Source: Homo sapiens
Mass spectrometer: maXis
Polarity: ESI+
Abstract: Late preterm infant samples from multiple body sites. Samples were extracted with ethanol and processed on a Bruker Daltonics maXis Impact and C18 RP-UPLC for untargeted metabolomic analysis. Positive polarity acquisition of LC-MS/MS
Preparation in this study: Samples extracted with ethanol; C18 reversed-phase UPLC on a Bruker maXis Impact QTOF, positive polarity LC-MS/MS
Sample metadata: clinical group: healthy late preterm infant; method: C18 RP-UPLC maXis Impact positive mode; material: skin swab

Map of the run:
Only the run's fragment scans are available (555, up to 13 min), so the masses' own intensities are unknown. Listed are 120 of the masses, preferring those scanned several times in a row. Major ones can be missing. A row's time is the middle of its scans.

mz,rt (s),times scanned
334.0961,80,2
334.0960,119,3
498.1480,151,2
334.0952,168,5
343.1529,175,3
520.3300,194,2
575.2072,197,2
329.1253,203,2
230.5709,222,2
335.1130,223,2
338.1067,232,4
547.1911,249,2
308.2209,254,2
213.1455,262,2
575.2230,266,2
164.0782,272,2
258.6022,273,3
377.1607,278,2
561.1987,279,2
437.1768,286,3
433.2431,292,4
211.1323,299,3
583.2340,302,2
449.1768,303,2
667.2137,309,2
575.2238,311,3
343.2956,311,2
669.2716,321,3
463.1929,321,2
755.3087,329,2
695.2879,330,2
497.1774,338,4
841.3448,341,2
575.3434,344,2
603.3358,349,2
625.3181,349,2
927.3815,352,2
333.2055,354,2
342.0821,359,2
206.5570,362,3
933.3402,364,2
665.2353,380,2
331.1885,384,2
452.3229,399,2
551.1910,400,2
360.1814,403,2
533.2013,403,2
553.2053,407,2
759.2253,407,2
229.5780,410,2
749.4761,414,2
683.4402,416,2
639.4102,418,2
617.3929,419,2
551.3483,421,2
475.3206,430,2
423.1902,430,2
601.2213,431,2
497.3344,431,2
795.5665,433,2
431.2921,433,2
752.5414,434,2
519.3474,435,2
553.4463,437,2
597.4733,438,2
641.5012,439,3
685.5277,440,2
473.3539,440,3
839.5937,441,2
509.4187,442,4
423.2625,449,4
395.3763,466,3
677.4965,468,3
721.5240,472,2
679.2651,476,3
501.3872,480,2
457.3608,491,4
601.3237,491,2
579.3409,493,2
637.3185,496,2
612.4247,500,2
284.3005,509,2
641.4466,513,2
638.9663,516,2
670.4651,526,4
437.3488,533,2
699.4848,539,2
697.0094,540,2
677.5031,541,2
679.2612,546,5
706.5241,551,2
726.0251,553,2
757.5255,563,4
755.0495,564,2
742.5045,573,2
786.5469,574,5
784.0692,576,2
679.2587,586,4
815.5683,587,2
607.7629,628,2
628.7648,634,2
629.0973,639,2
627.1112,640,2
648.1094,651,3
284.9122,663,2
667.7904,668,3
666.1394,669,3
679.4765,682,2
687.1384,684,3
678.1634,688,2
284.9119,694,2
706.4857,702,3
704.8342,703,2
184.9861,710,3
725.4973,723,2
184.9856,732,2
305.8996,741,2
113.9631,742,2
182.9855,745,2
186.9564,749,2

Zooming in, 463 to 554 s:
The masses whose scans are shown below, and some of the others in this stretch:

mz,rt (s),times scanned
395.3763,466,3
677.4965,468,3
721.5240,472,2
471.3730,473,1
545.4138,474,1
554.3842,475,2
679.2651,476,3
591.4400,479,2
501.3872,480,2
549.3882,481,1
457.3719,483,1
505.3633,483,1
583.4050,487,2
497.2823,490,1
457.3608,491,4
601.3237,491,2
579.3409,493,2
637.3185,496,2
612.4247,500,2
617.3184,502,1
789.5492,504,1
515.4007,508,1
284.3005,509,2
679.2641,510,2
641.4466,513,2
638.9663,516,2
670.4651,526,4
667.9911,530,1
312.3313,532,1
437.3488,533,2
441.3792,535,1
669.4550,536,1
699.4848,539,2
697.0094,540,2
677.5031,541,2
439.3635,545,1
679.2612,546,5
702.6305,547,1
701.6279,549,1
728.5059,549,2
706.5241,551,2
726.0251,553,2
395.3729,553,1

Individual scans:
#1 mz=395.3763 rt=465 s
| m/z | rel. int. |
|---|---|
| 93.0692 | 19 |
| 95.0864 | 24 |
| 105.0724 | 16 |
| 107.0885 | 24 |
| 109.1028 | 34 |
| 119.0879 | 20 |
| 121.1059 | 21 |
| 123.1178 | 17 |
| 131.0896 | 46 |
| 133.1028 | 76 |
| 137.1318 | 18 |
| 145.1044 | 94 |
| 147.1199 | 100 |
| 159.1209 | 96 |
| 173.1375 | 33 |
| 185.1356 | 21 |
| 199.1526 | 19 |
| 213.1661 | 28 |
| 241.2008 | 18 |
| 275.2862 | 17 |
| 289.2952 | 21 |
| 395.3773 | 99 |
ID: Fragments with one fitting formula: 123.1178 C9H15+, 109.1028 C8H13+, 95.0864 C7H11+.

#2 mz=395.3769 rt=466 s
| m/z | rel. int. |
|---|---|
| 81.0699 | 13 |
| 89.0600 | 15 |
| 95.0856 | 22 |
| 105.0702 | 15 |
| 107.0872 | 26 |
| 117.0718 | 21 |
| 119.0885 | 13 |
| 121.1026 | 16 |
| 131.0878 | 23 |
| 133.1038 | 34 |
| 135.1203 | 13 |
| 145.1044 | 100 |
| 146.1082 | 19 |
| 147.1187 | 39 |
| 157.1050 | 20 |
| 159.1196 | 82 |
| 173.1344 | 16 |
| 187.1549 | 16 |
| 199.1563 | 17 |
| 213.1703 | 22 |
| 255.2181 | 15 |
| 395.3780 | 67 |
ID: Fragments with one fitting formula: 121.1026 C9H13+, 107.0872 C8H11+, 89.0600 C4H9O2+.

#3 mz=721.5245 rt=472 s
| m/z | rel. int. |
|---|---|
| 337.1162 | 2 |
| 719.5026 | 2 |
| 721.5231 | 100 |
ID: The ion is C40H74NaO9+. Another ion of the same compound would help confirm this.

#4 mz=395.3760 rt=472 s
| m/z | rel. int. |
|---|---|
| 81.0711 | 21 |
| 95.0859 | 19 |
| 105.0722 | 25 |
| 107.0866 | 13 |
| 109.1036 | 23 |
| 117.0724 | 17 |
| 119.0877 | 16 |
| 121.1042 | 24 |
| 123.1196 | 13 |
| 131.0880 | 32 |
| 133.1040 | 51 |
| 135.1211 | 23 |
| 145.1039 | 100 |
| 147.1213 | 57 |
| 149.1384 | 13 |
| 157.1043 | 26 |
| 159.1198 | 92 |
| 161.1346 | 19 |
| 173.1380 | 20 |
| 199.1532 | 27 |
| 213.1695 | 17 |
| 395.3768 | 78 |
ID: Fragments with one fitting formula: 149.1384 C5H17N4O+, 107.0866 C8H11+, 81.0711 C6H9+.

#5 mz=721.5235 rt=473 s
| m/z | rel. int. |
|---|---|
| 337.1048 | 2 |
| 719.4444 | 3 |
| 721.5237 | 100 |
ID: The ion is C40H74NaO9+. Another ion of the same compound would help confirm this.

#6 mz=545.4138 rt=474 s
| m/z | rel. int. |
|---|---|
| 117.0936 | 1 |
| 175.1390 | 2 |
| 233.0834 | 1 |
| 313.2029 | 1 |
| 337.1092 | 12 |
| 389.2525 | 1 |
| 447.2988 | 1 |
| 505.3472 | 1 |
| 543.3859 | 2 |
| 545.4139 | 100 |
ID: Tentative composition C32H58NaO5+. Another ion of the same compound would help confirm this.

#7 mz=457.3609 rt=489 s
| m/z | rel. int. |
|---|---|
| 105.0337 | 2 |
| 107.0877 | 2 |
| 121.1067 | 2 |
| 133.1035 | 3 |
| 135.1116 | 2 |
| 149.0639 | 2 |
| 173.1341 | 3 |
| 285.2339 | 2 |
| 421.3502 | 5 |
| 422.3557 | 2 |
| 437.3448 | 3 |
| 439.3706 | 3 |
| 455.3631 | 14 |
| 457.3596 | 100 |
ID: Tentative composition C30H47O3+. The selected precursor is its M+2 isotope peak.

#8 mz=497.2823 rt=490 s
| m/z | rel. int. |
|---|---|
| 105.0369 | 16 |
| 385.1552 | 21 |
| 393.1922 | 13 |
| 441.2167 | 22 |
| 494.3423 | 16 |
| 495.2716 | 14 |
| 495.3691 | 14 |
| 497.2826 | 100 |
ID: The ion is C28H43NaO4P+. Another ion of the same compound would help confirm this.

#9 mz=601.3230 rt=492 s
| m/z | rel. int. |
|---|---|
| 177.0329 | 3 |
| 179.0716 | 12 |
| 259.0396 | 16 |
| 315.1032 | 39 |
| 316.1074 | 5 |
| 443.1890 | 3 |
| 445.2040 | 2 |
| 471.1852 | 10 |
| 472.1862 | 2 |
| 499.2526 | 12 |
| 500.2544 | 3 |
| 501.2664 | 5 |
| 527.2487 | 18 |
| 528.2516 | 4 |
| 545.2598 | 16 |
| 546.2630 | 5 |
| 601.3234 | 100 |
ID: Precursor loses C4H8 to 545.2598. Candidate ion formulas, none certain: C30H49O12+, score 0.34.

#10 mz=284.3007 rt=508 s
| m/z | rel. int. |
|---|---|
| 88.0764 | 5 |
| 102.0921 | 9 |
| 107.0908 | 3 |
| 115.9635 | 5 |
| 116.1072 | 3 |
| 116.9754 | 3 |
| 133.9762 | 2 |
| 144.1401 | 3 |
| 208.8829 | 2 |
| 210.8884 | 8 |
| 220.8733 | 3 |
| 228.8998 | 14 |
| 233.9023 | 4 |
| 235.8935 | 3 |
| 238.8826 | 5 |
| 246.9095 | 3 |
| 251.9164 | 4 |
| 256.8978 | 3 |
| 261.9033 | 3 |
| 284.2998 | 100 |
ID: Reads as inorganic or metal-containing ion.

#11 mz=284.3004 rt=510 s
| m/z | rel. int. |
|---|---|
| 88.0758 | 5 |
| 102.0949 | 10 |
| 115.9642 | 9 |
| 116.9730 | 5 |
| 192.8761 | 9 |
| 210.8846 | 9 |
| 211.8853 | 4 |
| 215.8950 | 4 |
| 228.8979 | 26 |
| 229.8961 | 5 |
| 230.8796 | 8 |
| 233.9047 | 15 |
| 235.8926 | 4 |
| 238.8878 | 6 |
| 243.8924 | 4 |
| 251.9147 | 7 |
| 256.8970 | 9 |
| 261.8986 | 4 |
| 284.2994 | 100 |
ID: Reads as inorganic or metal-containing ion. This scan alone may not settle the call.

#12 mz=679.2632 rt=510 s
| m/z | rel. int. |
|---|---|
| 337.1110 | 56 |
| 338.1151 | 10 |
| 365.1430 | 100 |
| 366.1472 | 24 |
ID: Candidate ion formulas, none certain: C33H43O15+, score 0.31.

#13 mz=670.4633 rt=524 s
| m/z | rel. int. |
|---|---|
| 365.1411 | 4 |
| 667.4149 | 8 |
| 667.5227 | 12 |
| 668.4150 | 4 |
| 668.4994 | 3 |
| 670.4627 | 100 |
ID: Tentative composition C38H65NNaO7+. Another ion of the same compound would help confirm this.

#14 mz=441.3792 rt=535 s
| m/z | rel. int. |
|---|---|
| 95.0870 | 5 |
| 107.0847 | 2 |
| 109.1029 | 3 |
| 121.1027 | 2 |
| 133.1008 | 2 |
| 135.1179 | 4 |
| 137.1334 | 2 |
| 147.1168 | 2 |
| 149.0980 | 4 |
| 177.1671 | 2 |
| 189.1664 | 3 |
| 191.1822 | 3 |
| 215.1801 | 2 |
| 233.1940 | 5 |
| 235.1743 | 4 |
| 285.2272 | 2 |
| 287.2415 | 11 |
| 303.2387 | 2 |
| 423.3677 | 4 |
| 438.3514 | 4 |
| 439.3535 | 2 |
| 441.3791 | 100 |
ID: The ion is C30H49O2+.

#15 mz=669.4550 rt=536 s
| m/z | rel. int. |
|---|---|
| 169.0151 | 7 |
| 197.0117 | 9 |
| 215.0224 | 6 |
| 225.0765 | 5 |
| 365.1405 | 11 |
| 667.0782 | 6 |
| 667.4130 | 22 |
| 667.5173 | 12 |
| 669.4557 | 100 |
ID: Tentative composition C35H67NaO8P+. Another ion of the same compound would help confirm this.

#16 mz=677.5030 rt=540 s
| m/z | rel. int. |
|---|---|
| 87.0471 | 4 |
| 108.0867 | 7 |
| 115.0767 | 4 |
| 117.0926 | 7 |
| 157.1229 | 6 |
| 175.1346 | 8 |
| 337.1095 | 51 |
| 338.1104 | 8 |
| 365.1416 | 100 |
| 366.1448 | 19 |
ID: Tentative composition C37H70N2NaO7+. This scan alone may not settle the call.

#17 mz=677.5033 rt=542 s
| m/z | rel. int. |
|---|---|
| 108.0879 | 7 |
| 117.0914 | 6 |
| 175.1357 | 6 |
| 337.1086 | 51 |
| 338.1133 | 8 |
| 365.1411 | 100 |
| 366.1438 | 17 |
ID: Tentative composition C37H70N2NaO7+. This scan alone may not settle the call.

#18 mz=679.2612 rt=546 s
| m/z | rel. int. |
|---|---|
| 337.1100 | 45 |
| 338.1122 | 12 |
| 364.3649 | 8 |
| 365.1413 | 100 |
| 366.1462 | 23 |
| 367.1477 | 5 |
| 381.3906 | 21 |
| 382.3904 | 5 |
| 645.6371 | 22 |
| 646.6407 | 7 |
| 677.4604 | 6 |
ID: Candidate ion formulas, none certain: C33H43O15+, score 0.25.

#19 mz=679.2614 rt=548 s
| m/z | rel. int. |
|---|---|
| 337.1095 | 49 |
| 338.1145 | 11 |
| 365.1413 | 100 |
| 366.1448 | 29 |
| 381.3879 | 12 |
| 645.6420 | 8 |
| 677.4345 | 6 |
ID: Candidate ion formulas, none certain: C33H43O15+, score 0.44.

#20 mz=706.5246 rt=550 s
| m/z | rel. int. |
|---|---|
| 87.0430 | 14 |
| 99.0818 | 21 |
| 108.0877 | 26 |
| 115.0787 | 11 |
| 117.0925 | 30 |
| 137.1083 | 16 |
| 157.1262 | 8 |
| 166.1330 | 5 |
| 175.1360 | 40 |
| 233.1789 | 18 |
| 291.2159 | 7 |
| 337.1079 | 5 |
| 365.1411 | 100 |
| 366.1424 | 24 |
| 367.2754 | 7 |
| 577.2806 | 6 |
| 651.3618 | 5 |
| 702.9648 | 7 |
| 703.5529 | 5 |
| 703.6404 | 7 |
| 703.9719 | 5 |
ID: Tentative composition C41H73NO6P+. Another ion of the same compound would help confirm this.

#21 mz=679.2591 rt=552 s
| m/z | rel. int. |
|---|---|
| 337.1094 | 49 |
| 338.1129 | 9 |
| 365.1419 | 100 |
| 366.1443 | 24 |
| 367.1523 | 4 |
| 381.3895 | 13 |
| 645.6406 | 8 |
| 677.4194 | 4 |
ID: Candidate ion formulas, none certain: C33H43O15+, score 0.50. The first would be C33H42O15 as [M+H]+.

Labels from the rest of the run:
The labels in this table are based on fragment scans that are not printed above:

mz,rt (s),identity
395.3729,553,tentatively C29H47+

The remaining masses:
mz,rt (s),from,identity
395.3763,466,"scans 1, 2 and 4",unknown
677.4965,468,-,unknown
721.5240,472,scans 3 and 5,probably C40H74NaO9+
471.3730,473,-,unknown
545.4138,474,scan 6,tentatively C32H58NaO5+
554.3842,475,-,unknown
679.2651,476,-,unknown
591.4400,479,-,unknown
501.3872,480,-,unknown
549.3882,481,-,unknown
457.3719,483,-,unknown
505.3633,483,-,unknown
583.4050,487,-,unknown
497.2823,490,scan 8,probably C28H43NaO4P+
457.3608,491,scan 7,perhaps an isotope peak of C30H47O3+
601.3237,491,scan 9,unknown
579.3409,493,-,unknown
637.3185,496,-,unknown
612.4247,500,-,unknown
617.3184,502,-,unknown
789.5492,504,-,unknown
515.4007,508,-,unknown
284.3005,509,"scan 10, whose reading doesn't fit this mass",unknown
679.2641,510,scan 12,unknown
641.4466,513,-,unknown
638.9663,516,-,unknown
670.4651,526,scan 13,tentatively C38H65NNaO7+
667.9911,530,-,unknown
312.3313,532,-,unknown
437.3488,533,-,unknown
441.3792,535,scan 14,probably C30H49O2+
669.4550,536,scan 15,tentatively C35H67NaO8P+
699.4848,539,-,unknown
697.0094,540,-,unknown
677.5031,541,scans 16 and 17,tentatively C37H70N2NaO7+
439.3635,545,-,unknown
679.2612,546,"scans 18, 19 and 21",unknown
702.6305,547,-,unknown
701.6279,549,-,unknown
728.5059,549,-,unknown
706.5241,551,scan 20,tentatively C41H73NO6P+
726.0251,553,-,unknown